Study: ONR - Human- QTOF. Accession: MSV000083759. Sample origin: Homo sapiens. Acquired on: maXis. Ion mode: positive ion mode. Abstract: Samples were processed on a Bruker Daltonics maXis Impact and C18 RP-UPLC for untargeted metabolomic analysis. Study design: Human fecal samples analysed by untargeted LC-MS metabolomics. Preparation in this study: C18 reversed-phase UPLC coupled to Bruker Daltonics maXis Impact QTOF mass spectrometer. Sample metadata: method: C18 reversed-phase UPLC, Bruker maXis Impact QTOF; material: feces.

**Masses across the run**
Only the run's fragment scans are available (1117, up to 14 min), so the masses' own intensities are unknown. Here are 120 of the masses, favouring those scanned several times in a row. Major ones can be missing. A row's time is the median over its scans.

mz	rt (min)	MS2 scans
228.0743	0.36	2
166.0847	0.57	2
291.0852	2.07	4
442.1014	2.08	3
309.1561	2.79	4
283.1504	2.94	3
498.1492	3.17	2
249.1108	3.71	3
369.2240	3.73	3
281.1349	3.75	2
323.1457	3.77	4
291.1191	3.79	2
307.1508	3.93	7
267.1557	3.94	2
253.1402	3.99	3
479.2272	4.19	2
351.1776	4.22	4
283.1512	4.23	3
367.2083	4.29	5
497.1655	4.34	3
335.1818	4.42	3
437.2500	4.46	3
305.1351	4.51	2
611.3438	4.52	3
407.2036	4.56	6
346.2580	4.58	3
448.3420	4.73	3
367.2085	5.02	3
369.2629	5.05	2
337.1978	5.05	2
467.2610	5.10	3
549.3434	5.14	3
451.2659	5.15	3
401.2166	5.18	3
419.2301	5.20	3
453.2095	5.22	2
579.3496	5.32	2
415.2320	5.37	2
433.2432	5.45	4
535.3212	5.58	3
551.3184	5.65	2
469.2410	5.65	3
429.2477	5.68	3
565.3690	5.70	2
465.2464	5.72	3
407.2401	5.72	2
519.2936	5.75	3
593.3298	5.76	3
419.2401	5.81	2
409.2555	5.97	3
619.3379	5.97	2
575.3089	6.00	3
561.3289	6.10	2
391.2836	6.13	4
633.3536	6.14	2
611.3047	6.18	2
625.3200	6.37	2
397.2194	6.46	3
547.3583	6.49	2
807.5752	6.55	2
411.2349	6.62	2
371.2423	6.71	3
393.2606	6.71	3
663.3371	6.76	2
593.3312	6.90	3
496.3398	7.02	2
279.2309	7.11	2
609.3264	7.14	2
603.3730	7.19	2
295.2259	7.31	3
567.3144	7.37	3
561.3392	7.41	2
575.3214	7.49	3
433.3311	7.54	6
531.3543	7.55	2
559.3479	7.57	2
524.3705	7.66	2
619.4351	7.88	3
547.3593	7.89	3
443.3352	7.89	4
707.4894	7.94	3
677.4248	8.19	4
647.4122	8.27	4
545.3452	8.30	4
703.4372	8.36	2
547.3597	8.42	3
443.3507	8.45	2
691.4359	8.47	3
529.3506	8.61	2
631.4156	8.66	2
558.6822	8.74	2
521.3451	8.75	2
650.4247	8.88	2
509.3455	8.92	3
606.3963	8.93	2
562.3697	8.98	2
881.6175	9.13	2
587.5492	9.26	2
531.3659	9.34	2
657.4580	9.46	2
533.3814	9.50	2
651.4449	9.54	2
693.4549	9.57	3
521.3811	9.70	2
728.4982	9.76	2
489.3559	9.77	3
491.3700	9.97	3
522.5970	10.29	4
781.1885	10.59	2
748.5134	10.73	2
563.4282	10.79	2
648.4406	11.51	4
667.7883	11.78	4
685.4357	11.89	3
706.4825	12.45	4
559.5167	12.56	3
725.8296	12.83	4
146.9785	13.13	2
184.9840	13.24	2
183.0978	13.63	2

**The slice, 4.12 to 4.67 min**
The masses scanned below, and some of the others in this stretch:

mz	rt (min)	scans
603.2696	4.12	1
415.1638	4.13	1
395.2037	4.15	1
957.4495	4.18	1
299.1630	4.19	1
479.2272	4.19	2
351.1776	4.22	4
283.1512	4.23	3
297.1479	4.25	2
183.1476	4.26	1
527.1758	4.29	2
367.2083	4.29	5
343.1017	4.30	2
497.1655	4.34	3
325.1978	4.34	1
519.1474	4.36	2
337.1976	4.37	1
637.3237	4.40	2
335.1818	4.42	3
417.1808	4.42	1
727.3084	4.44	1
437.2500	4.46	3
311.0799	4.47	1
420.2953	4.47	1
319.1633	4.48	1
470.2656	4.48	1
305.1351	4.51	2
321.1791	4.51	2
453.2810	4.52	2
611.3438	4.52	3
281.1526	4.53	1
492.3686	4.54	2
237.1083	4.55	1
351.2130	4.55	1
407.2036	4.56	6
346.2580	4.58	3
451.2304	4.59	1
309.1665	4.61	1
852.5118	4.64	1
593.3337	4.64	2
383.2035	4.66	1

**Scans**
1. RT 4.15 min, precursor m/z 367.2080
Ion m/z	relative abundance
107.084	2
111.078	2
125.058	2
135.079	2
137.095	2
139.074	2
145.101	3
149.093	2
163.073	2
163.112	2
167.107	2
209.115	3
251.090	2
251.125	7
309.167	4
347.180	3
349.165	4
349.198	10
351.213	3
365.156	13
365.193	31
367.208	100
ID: Fragments with one fitting formula: 145.101 C11H13+, 137.095 C9H13O+, 107.084 C8H11+.

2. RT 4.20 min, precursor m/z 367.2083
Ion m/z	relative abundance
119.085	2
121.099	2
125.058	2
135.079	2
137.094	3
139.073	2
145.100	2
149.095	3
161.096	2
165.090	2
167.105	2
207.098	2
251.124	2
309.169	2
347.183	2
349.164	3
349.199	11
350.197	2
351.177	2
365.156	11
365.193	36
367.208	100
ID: Fragments with one fitting formula: 149.095 C10H13O+, 145.100 C11H13+, 121.099 C9H13+.

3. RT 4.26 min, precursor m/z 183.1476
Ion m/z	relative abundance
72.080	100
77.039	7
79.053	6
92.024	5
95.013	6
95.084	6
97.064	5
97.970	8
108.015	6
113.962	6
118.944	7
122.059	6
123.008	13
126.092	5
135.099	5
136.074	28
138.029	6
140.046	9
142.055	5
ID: Tentative formulas, best first: C10H19N2O+, score 0.11. Fragments with one fitting formula: 97.064 C6H9O+, 95.084 C7H11+, 79.053 C6H7+, 72.080 C4H10N+.

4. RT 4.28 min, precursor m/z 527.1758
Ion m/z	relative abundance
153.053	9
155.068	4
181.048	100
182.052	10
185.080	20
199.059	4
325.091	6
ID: [M+H]+ of C24H30O13; a weak lead is COc1cc(C(=O)OCC2OC(Oc3cc(OC)c(OC)c(OC)c3)C(O)C(O)C2O)cc(OC)c1O or something close to it. (p = 0.53).
Peak formulas, by exact mass: 153.053: C8H9O3+ | 155.068: C8H11O3+ | 181.048: C9H9O4+ | 185.080: C9H13O4+ | 199.059: C9H11O5+
Candidates for C24H30O13 [M+H]+, with the chance of each: 0.12 COc1cc(C(=O)OCC2OC(Oc3cc(OC)c(OC)c(OC)c3)C(O)C(O)C2O)cc(OC)c1O | 0.04 COc1cc(OC)c(OC2OC(COC(=O)c3cc(OC)c(O)c(OC)c3)C(O)C(O)C2O)c(OC)c1 (in silico) | 0.84 other

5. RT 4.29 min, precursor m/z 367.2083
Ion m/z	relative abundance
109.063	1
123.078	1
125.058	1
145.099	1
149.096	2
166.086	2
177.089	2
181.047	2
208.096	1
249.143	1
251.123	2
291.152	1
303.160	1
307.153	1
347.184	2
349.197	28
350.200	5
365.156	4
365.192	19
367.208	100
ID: Tentative formulas, best first: C18H32NaO6+, score 0.26. Fragments with one fitting formula: 166.086 C9H12NO2+.

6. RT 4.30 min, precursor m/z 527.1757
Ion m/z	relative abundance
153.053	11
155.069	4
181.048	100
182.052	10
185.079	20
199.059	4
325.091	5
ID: [M+H]+ of C24H30O13; a weak lead is COc1cc(C(=O)OCC2OC(Oc3cc(OC)c(OC)c(OC)c3)C(O)C(O)C2O)cc(OC)c1O or something close to it. (p = 0.53). Likely class: Tannins.
Peak formulas, by exact mass: 153.053: C8H9O3+ | 155.069: C8H11O3+ | 181.048: C9H9O4+ | 185.079: C9H13O4+ | 199.059: C9H11O5+
Candidates for C24H30O13 [M+H]+, with the chance of each: 0.12 COc1cc(C(=O)OCC2OC(Oc3cc(OC)c(OC)c(OC)c3)C(O)C(O)C2O)cc(OC)c1O | 0.04 COc1cc(OC)c(OC2OC(COC(=O)c3cc(OC)c(O)c(OC)c3)C(O)C(O)C2O)c(OC)c1 (in silico) | 0.84 other

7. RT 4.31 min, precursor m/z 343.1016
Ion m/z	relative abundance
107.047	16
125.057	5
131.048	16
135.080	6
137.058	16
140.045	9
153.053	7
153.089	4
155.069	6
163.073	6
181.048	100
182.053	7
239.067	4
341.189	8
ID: Ion C15H19O9+, likely [M+H]+ of C15H18O9; structure open. (p = 0.77).
Peak formulas, by exact mass: 107.047: C7H7O+ | 131.048: C9H7O+ | 135.080: C9H11O+ | 137.058: C8H9O2+ | 153.053: C8H9O3+ | 153.089: C9H13O2+ | 155.069: C8H11O3+ | 163.073: C10H11O2+ | 181.048: C9H9O4+

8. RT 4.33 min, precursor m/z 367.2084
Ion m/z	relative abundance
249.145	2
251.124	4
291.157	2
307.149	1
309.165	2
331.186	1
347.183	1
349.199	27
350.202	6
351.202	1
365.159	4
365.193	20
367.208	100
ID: Tentative formulas, best first: C20H31O6+, score 0.73. Top candidate: [M+H]+ of C20H30O6. If C20H31O6+: peaks explained: 349.199 C20H29O5+, 331.186 C20H27O4+, 309.165 C17H25O5+, 307.149 C17H23O5+, 291.157 C17H23O4+, 249.145 C15H21O3+.

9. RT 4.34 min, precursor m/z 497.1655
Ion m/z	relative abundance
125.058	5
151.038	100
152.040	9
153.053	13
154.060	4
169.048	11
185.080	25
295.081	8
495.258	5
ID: [M+H]+ of C23H28O12; a weak lead is COc1cc(C(=O)OCC2OC(Oc3cc(OC)c(OC)c(OC)c3)C(O)C(O)C2O)ccc1O or something close to it. (p = 0.53). Likely class: Tannins.
Peak formulas, by exact mass: 125.058: C7H9O2+ | 151.038: C8H7O3+ | 153.053: C8H9O3+ | 169.048: C8H9O4+ | 185.080: C9H13O4+

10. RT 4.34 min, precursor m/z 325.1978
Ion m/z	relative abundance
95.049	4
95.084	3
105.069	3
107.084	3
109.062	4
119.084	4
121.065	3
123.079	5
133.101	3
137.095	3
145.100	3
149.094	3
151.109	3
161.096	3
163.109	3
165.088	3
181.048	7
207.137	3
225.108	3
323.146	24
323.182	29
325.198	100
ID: Fragments with one fitting formula: 145.100 C11H13+, 121.065 C8H9O+, 119.084 C9H11+, 107.084 C8H11+, 105.069 C8H9+, 95.084 C7H11+, 95.049 C6H7O+.

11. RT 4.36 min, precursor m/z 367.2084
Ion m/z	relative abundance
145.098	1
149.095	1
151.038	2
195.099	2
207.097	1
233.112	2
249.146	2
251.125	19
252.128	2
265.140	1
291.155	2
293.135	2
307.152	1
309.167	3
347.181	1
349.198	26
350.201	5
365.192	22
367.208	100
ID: Tentative formulas, best first: C20H31O6+, score 0.75. If C20H31O6+: peaks explained: 349.198 C20H29O5+, 309.167 C17H25O5+, 307.152 C17H23O5+, 293.135 C16H21O5+, 291.155 C17H23O4+, 265.140 C15H21O4+, 251.125 C14H19O4+, 249.146 C15H21O3+, 195.099 C11H15O3+, 151.038 C8H7O3+, 149.095 C10H13O+.

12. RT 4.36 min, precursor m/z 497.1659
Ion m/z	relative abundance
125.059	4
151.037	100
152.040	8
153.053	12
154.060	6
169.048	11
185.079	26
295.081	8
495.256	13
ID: [M+H]+ of C23H28O12; a weak lead is COc1cc(C(=O)OCC2OC(Oc3cc(OC)c(OC)c(OC)c3)C(O)C(O)C2O)ccc1O or something close to it. (p = 0.52).
Peak formulas, by exact mass: 125.059: C7H9O2+ | 151.037: C8H7O3+ | 153.053: C8H9O3+ | 169.048: C8H9O4+ | 185.079: C9H13O4+

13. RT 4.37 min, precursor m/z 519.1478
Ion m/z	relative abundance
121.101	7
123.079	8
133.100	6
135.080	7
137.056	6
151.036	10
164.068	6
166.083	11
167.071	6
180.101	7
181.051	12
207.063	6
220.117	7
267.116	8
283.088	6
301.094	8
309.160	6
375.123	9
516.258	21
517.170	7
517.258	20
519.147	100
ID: Appears at about the same time as scan 9, and together they fit one molecule, C23H28O12, as [M+H]+ there and [M+Na]+ here. Without that clue: Fragments with one fitting formula: 133.100 C10H13+.

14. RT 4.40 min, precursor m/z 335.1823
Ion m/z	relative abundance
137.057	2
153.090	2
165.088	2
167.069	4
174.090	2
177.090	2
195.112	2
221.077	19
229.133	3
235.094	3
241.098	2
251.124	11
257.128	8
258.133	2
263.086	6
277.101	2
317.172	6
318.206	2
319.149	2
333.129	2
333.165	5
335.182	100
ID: Unassigned.

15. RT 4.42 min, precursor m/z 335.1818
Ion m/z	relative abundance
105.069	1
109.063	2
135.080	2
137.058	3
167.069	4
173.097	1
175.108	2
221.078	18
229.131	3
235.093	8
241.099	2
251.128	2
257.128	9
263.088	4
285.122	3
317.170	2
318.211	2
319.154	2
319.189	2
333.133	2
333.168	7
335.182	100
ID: Tentative composition C17H28NaO5+.

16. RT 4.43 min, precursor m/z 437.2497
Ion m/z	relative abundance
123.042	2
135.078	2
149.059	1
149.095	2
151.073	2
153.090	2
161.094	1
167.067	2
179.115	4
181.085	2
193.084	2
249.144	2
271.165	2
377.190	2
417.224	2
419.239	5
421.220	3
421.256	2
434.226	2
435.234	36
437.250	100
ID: Tentative composition C22H38NaO7+. This scan alone may not settle the call.

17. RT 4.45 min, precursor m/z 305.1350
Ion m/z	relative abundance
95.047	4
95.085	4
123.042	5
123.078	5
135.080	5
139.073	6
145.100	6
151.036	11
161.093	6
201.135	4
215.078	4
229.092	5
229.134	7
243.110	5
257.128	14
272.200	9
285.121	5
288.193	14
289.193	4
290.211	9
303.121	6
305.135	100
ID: Precursor loses CH4S to 257.128. Fragments with one fitting formula: 145.100 C11H13+, 135.080 C9H11O+, 95.085 C7H11+.

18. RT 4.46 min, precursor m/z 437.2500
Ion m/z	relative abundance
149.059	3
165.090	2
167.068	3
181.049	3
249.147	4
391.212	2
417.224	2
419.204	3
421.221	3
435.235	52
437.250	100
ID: Tentative composition C22H38NaO7+. This scan alone may not settle the call.

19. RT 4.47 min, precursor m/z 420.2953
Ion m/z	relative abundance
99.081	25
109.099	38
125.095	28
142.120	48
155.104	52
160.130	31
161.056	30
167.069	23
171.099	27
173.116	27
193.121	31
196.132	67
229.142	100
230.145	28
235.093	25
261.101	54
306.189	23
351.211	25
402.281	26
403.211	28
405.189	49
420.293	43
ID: Precursor loses H2O to 402.281. Fragments with one fitting formula: 167.069 C9H11O3+.

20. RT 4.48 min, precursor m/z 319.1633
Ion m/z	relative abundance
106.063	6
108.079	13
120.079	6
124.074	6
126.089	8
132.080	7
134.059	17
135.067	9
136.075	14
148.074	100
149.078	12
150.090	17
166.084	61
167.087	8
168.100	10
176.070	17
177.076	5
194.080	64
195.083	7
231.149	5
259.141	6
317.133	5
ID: Ion C17H23N2O4+, likely [M+H]+ of C17H22N2O4; structure open. (p = 0.86).
Peak formulas, by exact mass: 108.079: C7H10N+ | 120.079: C8H10N+ | 124.074: C7H10NO+ | 126.089: C7H12NO+ | 132.080: C9H10N+ | 134.059: C8H8NO+ | 136.075: C8H10NO+ | 148.074: C9H10NO+ | 150.090: C9H12NO+ | 166.084: C9H12NO2+ | 168.100: C9H14NO2+ | 176.070: C10H10NO2+ | 194.080: C10H12NO3+ | 259.141: C15H19N2O2+ (C2H4O2 lost)

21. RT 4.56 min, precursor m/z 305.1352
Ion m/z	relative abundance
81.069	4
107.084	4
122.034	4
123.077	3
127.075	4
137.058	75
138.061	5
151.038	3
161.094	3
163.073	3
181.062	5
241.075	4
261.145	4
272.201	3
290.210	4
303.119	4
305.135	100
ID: No confident match or formula.

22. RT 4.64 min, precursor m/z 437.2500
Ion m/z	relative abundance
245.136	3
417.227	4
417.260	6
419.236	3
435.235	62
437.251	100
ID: Tentative formulas, best first: C24H37O7+, score 0.30.

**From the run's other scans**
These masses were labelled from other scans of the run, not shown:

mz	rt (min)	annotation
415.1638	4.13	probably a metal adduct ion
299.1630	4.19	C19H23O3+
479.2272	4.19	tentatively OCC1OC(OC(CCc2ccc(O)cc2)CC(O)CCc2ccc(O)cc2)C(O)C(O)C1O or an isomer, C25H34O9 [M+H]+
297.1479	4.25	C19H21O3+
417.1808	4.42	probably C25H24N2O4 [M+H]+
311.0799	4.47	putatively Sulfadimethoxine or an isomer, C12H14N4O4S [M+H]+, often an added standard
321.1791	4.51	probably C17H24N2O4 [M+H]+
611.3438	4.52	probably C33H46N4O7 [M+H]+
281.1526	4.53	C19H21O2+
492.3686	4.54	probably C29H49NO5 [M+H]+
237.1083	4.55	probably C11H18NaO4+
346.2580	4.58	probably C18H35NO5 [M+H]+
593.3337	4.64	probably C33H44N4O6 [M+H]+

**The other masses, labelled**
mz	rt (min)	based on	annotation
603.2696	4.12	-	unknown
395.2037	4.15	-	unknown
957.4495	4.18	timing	probably [2M+H]+ of the molecule that gives 479.2272 (C25H34O9)
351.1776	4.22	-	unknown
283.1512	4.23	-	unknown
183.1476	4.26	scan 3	unknown
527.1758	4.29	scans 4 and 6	tentatively COc1cc(C(=O)OCC2OC(Oc3cc(OC)c(OC)c(OC)c3)C(O)C(O)C2O)cc(OC)c1O or an isomer, C24H30O13 [M+H]+
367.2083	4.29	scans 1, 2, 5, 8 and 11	unknown
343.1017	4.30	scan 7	probably C15H18O9 [M+H]+
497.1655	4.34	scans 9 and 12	tentatively COc1cc(C(=O)OCC2OC(Oc3cc(OC)c(OC)c(OC)c3)C(O)C(O)C2O)ccc1O or an isomer, C23H28O12 [M+H]+
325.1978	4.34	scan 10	unknown
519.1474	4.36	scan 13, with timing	probably [M+Na]+ of the molecule that gives 497.1655 (C23H28O12)
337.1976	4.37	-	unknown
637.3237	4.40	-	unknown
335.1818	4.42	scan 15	tentatively C17H28NaO5+
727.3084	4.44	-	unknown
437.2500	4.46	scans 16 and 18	tentatively C22H38NaO7+
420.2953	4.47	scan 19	unknown
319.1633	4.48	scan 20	probably C17H22N2O4 [M+H]+
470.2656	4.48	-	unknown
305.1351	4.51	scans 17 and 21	unknown
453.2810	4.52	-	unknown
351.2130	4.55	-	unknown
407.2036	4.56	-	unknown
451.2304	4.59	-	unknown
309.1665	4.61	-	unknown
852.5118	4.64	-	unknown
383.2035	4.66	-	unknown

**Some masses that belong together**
- At 4.19 min, 2 masses probably come from one molecule, tentatively OCC1OC(OC(CCc2ccc(O)cc2)CC(O)CCc2ccc(O)cc2)C(O)C(O)C1O or an isomer (C25H34O9): 479.2272 [M+H]+ and 957.4495 [2M+H]+.
- At 4.34 min, 2 masses probably come from one molecule, tentatively COc1cc(C(=O)OCC2OC(Oc3cc(OC)c(OC)c(OC)c3)C(O)C(O)C2O)ccc1O or an isomer (C23H28O12): 497.1655 [M+H]+ and 519.1474 [M+Na]+.